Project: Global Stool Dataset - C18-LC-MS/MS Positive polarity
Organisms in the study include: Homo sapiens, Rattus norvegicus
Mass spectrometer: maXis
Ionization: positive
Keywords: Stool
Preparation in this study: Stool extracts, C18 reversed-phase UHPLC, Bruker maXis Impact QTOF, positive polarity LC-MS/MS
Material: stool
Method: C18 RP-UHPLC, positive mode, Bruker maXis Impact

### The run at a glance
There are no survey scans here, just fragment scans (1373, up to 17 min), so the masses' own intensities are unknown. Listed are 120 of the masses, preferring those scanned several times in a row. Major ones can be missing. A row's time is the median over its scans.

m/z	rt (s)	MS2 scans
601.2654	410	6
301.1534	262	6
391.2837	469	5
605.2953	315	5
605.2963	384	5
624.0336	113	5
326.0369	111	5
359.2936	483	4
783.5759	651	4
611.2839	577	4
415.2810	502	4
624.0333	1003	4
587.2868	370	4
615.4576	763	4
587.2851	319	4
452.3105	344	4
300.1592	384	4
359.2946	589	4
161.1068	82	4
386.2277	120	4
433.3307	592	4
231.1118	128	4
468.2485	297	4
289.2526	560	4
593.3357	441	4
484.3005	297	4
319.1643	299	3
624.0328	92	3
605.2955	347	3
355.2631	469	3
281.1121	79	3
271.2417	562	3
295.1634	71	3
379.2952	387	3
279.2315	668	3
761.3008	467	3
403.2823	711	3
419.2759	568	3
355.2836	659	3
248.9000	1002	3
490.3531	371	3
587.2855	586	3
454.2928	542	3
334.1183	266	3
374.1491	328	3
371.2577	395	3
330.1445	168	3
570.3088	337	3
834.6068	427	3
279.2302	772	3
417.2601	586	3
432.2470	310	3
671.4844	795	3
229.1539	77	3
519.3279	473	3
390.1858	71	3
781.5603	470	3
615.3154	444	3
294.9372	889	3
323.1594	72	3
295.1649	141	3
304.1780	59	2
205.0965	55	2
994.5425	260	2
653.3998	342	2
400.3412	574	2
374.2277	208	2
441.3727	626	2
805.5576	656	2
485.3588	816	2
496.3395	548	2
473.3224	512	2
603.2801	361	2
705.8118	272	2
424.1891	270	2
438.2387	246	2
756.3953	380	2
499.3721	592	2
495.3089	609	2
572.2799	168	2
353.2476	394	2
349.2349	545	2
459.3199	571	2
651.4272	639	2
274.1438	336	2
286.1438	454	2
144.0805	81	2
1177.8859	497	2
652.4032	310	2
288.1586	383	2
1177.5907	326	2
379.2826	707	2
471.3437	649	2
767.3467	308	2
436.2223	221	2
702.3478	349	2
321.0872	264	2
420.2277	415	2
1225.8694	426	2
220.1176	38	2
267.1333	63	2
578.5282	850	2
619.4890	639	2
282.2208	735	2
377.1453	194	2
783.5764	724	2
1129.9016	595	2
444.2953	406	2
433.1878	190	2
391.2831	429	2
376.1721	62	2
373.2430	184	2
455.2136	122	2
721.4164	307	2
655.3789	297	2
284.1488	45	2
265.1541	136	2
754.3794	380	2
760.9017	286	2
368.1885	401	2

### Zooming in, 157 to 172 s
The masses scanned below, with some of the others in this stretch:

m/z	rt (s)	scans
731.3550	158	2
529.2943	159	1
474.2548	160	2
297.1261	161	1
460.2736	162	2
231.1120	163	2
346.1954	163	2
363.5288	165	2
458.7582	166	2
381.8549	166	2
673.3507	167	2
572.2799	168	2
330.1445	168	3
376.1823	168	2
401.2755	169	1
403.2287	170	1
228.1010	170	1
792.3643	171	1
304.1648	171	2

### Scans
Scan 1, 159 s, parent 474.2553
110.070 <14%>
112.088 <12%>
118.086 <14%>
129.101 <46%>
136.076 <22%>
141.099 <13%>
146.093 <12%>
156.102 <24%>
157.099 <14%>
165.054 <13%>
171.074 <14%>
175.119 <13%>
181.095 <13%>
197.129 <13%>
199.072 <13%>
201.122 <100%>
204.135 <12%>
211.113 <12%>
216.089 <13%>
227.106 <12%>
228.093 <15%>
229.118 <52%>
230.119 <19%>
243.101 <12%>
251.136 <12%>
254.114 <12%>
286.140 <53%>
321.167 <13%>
Best ion formula, uncertain: C20H36N5O8+. Confidence 0.53.
Fragment ions:
m/z 110.070 C5H8N3+
m/z 118.086 C5H12NO2+
m/z 129.101 C6H13N2O+
m/z 156.102 C8H14NO2+
m/z 165.054 C9H9O3+
m/z 171.074 C5H9N5O2+•
m/z 175.119 C6H15N4O2+
m/z 197.129 C10H17N2O2+
m/z 201.122 C9H17N2O3+
m/z 216.089 C12H12N2O2+•
m/z 227.106 C15H15O2+
m/z 229.118 C10H17N2O4+
m/z 243.101 C15H15O3+
m/z 286.140 C12H20N3O5+ (C8H16N2O3 lost)

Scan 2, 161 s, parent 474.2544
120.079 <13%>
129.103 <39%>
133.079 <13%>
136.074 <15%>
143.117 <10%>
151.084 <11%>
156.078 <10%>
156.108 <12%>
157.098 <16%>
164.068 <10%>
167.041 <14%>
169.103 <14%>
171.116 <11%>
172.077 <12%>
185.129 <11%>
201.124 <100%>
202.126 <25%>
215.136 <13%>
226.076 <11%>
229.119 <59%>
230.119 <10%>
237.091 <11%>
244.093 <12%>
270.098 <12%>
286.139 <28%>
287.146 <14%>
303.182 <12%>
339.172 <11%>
Composition C20H36N5O8+; not identified further. This scan alone may not settle the call. Confidence 0.91.
Fragment ions:
m/z 136.074 C8H10NO+
m/z 143.117 C7H15N2O+
m/z 157.098 C7H13N2O2+
m/z 171.116 C13H15+
m/z 201.124 C9H17N2O3+
m/z 229.119 C10H17N2O4+
m/z 237.091 C16H13O2+
m/z 286.139 C12H20N3O5+ (C8H16N2O3 lost)
m/z 287.146 C12H21N3O5+•
m/z 303.182 C18H25NO3+•

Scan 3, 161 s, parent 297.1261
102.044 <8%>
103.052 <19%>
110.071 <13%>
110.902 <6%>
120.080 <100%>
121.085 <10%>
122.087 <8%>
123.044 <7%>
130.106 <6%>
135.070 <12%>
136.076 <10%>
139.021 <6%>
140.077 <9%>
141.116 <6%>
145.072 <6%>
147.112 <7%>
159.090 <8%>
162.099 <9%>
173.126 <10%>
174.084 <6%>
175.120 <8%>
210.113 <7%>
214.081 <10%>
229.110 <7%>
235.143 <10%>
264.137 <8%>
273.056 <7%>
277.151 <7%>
Best ion formula, uncertain: C14H21N2O3S+. Confidence 0.53.
Fragment ions:
m/z 120.080 C8H10N+ (C6H11NO3S lost)
m/z 123.044 C7H7O2+ (C7H14N2OS lost)
m/z 139.021 C7H7OS+ (C7H14N2O2 lost)
m/z 147.112 C6H15N2O2+ (C8H6OS lost)
m/z 235.143 C13H19N2O2+ (CH2OS lost)

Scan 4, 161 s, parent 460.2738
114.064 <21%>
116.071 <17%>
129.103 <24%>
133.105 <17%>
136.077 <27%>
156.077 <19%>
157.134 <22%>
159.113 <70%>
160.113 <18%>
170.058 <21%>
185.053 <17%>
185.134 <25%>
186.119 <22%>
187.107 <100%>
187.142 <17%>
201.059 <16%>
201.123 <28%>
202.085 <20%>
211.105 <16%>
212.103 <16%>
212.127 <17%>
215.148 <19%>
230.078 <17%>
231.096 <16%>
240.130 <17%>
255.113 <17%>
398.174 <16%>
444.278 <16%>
By mass alone: 157.134 C8H17N2O+, 129.103 C6H13N2O+, 116.071 C5H10NO2+.

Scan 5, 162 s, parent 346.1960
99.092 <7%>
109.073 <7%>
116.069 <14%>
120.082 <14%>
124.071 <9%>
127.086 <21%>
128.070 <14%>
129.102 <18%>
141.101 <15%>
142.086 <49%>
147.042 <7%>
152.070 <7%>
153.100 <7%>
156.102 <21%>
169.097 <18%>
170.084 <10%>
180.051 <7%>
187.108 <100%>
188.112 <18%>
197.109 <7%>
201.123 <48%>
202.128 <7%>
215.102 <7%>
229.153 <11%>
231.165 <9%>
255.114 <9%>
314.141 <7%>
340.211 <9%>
Best ion formula, uncertain: C15H28N3O6+. This scan alone may not settle the call. Confidence 0.74.
Fragment ions:
m/z 99.092 C5H11N2+
m/z 116.069 C5H10NO2+
m/z 127.086 C6H11N2O+
m/z 128.070 C6H10NO2+
m/z 129.102 C6H13N2O+
m/z 141.101 C7H13N2O+
m/z 142.086 C7H12NO2+
m/z 152.070 C8H10NO2+ (C7H18N2O4 lost)
m/z 156.102 C8H14NO2+ (C7H14N2O4 lost)
m/z 169.097 C8H13N2O2+ (C7H15NO4 lost)
m/z 170.084 C11H10N2+•
m/z 180.051 C5H10NO6+ (C10H18N2 lost)
m/z 187.108 C8H15N2O3+ (C7H13NO3 lost)
m/z 201.123 C9H17N2O3+ (C6H11NO3 lost)
m/z 215.102 C9H15N2O4+ (C6H13NO2 lost)
m/z 229.153 C11H21N2O3+ (C4H7NO3 lost)
Ranked candidates for C15H27N3O6 [M+H]+:
Val-Asp-Ile, CCC(C)C(NC(=O)C(CC(=O)O)NC(=O)C(N)C(C)C)C(=O)O (0.10)
Asp-Val-Leu, CC(C)CC(NC(=O)C(NC(=O)C(N)CC(=O)O)C(C)C)C(=O)O (0.04)
Leu-Asp-Val, CC(C)CC(N)C(=O)NC(CC(=O)O)C(=O)NC(C(=O)O)C(C)C (0.03)
something else (0.83)

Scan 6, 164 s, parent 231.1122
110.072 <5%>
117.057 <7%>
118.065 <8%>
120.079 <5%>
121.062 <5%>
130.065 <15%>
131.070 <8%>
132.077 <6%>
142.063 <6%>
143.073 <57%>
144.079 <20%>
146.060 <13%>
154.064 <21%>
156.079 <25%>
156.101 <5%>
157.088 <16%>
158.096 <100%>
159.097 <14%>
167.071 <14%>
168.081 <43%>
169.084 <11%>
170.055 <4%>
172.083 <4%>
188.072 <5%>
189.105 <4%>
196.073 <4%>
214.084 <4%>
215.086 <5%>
[M+H]+ of C13H14N2O2, probably Tetrahydroharman-3-carboxylic acid, CC1NC(C(=O)O)Cc2c1[nH]c1ccccc21. Confidence 0.72. Likely class: Harmala alkaloids.
Fragment ions:
m/z 118.065 C8H8N+ (C5H7NO2 lost)
m/z 130.065 C9H8N+ indolylmethyl (quinolinium)
m/z 143.073 C10H9N+•
m/z 144.079 C10H10N+ (C3H5NO2 lost)
m/z 146.060 C9H8NO+ (C4H7NO lost)
m/z 154.064 C11H8N+ (C2H7NO2 lost)
m/z 157.088 C11H11N+•
m/z 158.096 C11H12N+ (C2H3NO2 lost)
m/z 168.081 C12H10N+ (CH5NO2 lost)
Ranked candidates for C13H14N2O2 [M+H]+:
Tetrahydroharman-3-carboxylic acid, CC1NC(C(=O)O)Cc2c1[nH]c1ccccc21 (0.72)
CC1c2c([nH]c3ccccc23)CNC1C(=O)O (0.04)
something else (0.24)

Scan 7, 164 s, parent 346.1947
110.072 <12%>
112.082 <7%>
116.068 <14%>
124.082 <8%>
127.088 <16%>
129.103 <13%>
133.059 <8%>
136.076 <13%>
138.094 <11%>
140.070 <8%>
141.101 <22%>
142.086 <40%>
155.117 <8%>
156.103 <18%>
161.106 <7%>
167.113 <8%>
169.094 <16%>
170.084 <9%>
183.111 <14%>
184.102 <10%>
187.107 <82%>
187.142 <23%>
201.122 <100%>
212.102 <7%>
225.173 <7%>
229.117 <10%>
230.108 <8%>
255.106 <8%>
Best ion formula, uncertain: C15H28N3O6+. This scan alone may not settle the call. Confidence 0.66.
Fragment ions:
m/z 110.072 C5H8N3+
m/z 136.076 C8H10NO+
m/z 140.070 C7H10NO2+
m/z 141.101 C7H13N2O+
m/z 142.086 C7H12NO2+
m/z 155.117 C8H15N2O+ (C7H13NO5 lost)
m/z 161.106 C10H13N2+
m/z 183.111 C9H15N2O2+ (C6H13NO4 lost)
m/z 187.107 C8H15N2O3+ (C7H13NO3 lost)
m/z 201.122 C9H17N2O3+ (C6H11NO3 lost)
m/z 212.102 C9H14N3O3+ (C6H14O3 lost)
m/z 229.117 C10H17N2O4+ (C5H11NO2 lost)
Ranked candidates for C15H27N3O6 [M+H]+:
Val-Asp-Ile, CCC(C)C(NC(=O)C(CC(=O)O)NC(=O)C(N)C(C)C)C(=O)O (0.10)
Asp-Val-Leu, CC(C)CC(NC(=O)C(NC(=O)C(N)CC(=O)O)C(C)C)C(=O)O (0.04)
Leu-Asp-Val, CC(C)CC(N)C(=O)NC(CC(=O)O)C(=O)NC(C(=O)O)C(C)C (0.03)
something else (0.83)

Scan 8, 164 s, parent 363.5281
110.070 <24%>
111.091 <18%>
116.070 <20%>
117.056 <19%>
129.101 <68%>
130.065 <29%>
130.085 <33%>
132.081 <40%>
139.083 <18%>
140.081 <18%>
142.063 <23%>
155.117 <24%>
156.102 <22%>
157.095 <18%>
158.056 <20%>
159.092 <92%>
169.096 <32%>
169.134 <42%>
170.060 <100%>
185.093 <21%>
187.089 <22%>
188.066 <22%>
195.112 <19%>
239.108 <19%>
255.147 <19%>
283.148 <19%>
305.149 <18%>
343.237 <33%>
By mass alone: 159.092 C10H11N2+, 156.102 C8H14NO2+, 140.081 C6H10N3O+, 132.081 C9H10N+, 130.065 C9H8N+, 116.070 C5H10NO2+, 111.091 C6H11N2+, 110.070 C5H8N3+. Often a marker: 159.092 (tryptophan immonium), 130.065 (indole methylene), 110.070 (histidine immonium); isomers are possible.

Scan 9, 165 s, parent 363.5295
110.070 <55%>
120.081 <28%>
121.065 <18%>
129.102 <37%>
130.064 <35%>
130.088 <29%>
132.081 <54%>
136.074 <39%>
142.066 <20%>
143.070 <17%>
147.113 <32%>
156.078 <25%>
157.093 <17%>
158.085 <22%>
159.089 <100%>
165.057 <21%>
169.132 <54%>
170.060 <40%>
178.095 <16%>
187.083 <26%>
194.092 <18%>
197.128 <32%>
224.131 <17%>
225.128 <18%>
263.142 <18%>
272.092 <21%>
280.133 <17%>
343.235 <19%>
By mass alone: 147.113 C6H15N2O2+, 132.081 C9H10N+, 130.064 C9H8N+, 121.065 C8H9O+. Often a marker: 130.064 (indole methylene); isomers are possible.

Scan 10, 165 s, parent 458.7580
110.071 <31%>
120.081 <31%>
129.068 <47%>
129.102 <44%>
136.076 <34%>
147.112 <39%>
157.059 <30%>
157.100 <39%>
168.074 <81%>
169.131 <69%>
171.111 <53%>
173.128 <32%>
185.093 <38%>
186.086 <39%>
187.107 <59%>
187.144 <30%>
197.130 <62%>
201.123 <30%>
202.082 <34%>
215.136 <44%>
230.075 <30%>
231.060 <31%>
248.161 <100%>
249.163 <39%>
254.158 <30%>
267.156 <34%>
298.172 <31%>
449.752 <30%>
By mass alone: 147.112 C6H15N2O2+, 136.076 C8H10NO+, 129.102 C6H13N2O+, 120.081 C8H10N+, 110.071 C5H8N3+. Often a marker: 136.076 (tyrosine immonium), 120.081 (phenylalanine immonium), 110.071 (histidine immonium); isomers are possible.

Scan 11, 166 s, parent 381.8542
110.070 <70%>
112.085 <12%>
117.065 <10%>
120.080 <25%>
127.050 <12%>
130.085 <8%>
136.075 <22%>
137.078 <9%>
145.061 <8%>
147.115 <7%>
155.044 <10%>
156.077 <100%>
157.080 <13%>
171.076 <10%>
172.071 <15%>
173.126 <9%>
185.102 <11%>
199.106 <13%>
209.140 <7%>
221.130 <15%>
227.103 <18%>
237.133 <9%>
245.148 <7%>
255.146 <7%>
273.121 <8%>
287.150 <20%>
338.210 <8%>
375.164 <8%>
By mass alone: 171.076 C7H11N2O3+, 120.080 C8H10N+, 117.065 C4H9N2O2+, 110.070 C5H8N3+. Often a marker: 120.080 (phenylalanine immonium), 110.070 (histidine immonium); isomers are possible.

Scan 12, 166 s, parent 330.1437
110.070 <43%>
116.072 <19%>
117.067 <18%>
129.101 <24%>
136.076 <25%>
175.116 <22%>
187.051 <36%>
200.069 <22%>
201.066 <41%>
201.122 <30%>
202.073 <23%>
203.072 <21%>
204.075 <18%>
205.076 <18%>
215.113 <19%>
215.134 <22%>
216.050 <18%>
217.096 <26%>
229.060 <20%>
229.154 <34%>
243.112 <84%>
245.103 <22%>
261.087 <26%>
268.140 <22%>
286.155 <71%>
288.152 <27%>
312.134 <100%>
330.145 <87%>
Ion C17H20N3O4+, likely [M+H]+ of C17H19N3O4; structure open. Confidence 0.80.
Fragment ions:
m/z 110.070 C5H8N3+
m/z 129.101 C6H13N2O+
m/z 136.076 C8H10NO+ (C9H10N2O3 lost)
m/z 187.051 C10H7N2O2+ (C7H13NO2 lost)
m/z 200.069 C12H10NO2+ (C5H10N2O2 lost)
m/z 201.066 C11H9N2O2+ (C6H11NO2 lost)
m/z 202.073 C11H10N2O2+•
m/z 203.072 C15H9N+•
m/z 205.076 C14H9N2+
m/z 217.096 C12H13N2O2+ (C5H7NO2 lost)
m/z 229.060 C12H9N2O3+ (C5H11NO lost)
m/z 243.112 C14H15N2O2+ (C3H5NO2 lost)
m/z 245.103 C14H15NO3+•
m/z 261.087 C13H13N2O4+ (C4H7N lost)
m/z 286.155 C16H20N3O2+ (CO2 lost)
m/z 312.134 C17H18N3O3+ (H2O lost)
m/z 330.145 C17H20N3O4+ precursor
Ranked candidates for C17H19N3O4 [M+H]+:
O=C(O)c1cn(C2CC2)c2cc(N3CCNCC3)c(O)cc2c1=O (0.12)
O=C(O)c1cn(C2CC2)c2cc(N3CCNCC3)cc(O)c2c1=O (in silico) (0.06)
O=C(O)c1cn(C2CC2O)c2cc(N3CCNCC3)ccc2c1=O (in silico) (0.03)
something else (0.79)

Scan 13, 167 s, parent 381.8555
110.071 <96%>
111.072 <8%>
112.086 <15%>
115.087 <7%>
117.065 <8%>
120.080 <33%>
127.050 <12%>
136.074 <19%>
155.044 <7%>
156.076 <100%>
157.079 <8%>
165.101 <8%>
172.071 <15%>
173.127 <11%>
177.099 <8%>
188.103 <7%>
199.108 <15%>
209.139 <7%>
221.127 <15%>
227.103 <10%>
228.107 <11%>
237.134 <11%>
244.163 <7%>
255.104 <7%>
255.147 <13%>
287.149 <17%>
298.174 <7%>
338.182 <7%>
By mass alone: 156.076 C6H10N3O2+, 155.044 C6H7N2O3+, 127.050 C5H7N2O2+, 120.080 C8H10N+, 117.065 C4H9N2O2+, 115.087 C5H11N2O+, 112.086 C5H10N3+, 110.071 C5H8N3+. Often a marker: 120.080 (phenylalanine immonium), 110.071 (histidine immonium); isomers are possible.

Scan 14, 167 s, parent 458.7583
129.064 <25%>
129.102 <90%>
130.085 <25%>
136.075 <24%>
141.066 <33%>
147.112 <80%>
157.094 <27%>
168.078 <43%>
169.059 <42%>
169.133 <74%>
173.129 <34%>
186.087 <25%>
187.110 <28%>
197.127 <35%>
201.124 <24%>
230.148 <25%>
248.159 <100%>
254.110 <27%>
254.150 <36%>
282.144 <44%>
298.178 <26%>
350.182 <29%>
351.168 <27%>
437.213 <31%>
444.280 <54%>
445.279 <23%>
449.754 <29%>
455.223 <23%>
By mass alone: 169.133 C9H17N2O+, 147.112 C6H15N2O2+, 141.066 C6H9N2O2+, 129.102 C6H13N2O+.

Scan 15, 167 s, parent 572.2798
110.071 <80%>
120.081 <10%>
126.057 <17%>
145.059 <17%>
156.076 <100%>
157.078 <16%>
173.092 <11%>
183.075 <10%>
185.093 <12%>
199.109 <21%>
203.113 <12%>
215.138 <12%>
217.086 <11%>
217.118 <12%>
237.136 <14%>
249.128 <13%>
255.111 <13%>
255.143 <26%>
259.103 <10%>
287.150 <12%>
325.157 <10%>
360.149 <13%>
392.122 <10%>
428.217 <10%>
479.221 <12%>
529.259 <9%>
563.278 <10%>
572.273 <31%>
By mass alone: 173.092 C7H13N2O3+, 120.081 C8H10N+.

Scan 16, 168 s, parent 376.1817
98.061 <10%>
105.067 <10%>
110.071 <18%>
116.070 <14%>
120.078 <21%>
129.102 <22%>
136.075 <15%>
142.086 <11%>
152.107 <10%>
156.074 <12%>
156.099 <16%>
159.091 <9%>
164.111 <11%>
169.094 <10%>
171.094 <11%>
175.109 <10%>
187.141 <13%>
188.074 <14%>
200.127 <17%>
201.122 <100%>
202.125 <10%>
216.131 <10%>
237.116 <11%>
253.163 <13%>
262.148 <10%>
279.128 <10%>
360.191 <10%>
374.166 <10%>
By mass alone: 159.091 C10H11N2+, 129.102 C6H13N2O+, 116.070 C5H10NO2+.

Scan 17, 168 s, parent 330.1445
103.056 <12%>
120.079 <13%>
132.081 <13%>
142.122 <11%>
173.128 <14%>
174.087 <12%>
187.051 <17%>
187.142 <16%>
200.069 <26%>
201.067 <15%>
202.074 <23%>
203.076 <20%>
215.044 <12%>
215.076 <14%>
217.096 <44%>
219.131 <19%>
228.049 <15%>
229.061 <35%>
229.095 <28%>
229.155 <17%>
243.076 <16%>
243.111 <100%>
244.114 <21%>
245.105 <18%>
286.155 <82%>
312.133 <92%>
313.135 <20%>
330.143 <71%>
Ion C17H20N3O4+, likely [M+H]+ of C17H19N3O4; structure open. Confidence 0.98. Likely class: Diazinanes.
Fragment ions:
m/z 132.081 C9H10N+ (C8H10N2O4 lost)
m/z 174.087 C6H12N3O3+ (C11H8O lost)
m/z 200.069 C12H10NO2+ (C5H10N2O2 lost)
m/z 202.074 C11H10N2O2+•
m/z 215.044 C11H7N2O3+ (C6H13NO lost)
m/z 217.096 C12H13N2O2+ (C5H7NO2 lost)
m/z 229.061 C12H9N2O3+ (C5H11NO lost)
m/z 243.076 C13H11N2O3+ (C4H9NO lost)
m/z 243.111 C14H15N2O2+ (C3H5NO2 lost)
m/z 245.105 C14H15NO3+•
m/z 286.155 C16H20N3O2+ (CO2 lost)
m/z 312.133 C17H18N3O3+ (H2O lost)
m/z 330.143 C17H20N3O4+ precursor
Ranked candidates for C17H19N3O4 [M+H]+:
O=C(O)c1cn(C2CC2)c2cc(N3CCNCC3)c(O)cc2c1=O (0.39)
O=C(O)c1cn(C2CC2)c2cc(N3CCNCC3)cc(O)c2c1=O (in silico) (0.04)
something else (0.57)

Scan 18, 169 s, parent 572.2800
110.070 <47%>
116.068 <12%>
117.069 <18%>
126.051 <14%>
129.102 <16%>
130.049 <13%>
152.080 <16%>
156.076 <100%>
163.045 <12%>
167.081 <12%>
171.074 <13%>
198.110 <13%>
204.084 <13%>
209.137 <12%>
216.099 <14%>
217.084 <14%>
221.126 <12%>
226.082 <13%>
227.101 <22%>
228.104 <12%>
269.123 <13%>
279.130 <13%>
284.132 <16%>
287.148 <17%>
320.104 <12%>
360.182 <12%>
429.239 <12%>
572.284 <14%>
By mass alone: 156.076 C6H10N3O2+, 152.080 C7H10N3O+, 130.049 C5H8NO3+, 129.102 C6H13N2O+, 110.070 C5H8N3+. Often a marker: 110.070 (histidine immonium); isomers are possible.

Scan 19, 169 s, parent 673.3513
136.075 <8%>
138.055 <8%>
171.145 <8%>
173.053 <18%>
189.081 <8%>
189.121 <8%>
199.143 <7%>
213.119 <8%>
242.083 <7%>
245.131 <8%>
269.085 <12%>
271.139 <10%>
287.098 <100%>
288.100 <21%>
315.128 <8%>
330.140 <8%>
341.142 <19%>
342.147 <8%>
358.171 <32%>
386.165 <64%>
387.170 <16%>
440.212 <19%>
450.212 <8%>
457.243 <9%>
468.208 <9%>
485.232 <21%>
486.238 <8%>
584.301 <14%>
Best ion formula, uncertain: C28H49N8O11+. Confidence 0.69.
Fragment ions:
m/z 136.075 C8H10NO+
m/z 138.055 C7H8NO2+
m/z 199.143 C10H19N2O2+
m/z 269.085 C9H17O9+
m/z 468.208 C20H30N5O8+
m/z 486.238 C17H36N5O11+ (C11H13N3 lost)
m/z 584.301 C25H42N7O9+ (C3H7NO2 lost)
Ranked candidates for C28H48N8O11 [M+H]+:
CC(NC(=O)C(NC(=O)C(NC(=O)C(NC(=O)C(CC(N)=O)NC(=O)CNC(=O)C(N)CC(=O)O)C(C)C)C(C)C)C(C)C)C(=O)O (in silico) (0.15)
something else (0.85)

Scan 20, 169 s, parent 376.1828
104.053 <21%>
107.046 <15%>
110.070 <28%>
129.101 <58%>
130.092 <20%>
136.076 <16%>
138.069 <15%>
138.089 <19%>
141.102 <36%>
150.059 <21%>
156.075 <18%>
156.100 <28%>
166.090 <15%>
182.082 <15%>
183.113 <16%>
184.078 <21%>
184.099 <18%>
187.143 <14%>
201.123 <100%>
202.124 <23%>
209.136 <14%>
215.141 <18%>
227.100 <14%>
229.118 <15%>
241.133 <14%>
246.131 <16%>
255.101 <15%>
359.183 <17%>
By mass alone: 110.070 C5H8N3+. Often a marker: 110.070 (histidine immonium); isomers are possible.

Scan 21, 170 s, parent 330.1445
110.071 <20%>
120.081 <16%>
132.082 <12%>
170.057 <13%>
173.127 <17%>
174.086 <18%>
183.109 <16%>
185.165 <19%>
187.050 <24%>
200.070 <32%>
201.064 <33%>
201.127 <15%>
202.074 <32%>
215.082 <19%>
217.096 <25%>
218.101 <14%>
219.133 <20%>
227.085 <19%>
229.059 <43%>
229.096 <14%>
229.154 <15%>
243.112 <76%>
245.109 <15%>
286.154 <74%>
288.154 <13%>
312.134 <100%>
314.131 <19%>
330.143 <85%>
Ion C17H20N3O4+, likely [M+H]+ of C17H19N3O4; structure open. Confidence 0.92. Likely class: Diazinanes.
Fragment ions:
m/z 110.071 C5H8N3+
m/z 120.081 C8H10N+
m/z 170.057 C8H10O4+•
m/z 187.050 C10H7N2O2+ (C7H13NO2 lost)
m/z 200.070 C12H10NO2+ (C5H10N2O2 lost)
m/z 201.064 C11H9N2O2+ (C6H11NO2 lost)
m/z 201.127 C14H17O+ (C3H3N3O3 lost)
m/z 202.074 C11H10N2O2+•
m/z 217.096 C12H13N2O2+ (C5H7NO2 lost)
m/z 229.059 C12H9N2O3+ (C5H11NO lost)
m/z 229.096 C13H13N2O2+ (C4H7NO2 lost)
m/z 243.112 C14H15N2O2+ (C3H5NO2 lost)
m/z 286.154 C16H20N3O2+ (CO2 lost)
m/z 312.134 C17H18N3O3+ (H2O lost)
m/z 330.143 C17H20N3O4+ precursor
Ranked candidates for C17H19N3O4 [M+H]+:
O=C(O)c1cn(C2CC2)c2cc(N3CCNCC3)c(O)cc2c1=O (0.39)
O=C(O)c1cn(C2CC2)c2cc(N3CCNCC3)cc(O)c2c1=O (in silico) (0.05)
something else (0.56)

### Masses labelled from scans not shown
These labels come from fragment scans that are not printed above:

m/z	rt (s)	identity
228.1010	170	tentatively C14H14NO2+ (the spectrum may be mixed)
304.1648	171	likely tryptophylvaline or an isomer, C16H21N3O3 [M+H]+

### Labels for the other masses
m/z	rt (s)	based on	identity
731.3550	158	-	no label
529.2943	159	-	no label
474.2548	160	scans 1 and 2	tentatively C20H36N5O8+
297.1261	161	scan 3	tentatively C14H21N2O3S+
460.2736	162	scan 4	no label
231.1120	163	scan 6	likely Tetrahydroharman-3-carboxylic acid, C13H14N2O2 [M+H]+
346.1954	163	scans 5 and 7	tentatively C15H28N3O6+
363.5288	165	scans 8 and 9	no label
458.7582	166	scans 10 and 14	no label
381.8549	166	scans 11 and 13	no label
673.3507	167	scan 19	tentatively C28H49N8O11+
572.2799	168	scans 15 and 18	no label
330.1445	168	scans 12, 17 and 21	probably C17H19N3O4 [M+H]+
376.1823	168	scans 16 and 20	no label
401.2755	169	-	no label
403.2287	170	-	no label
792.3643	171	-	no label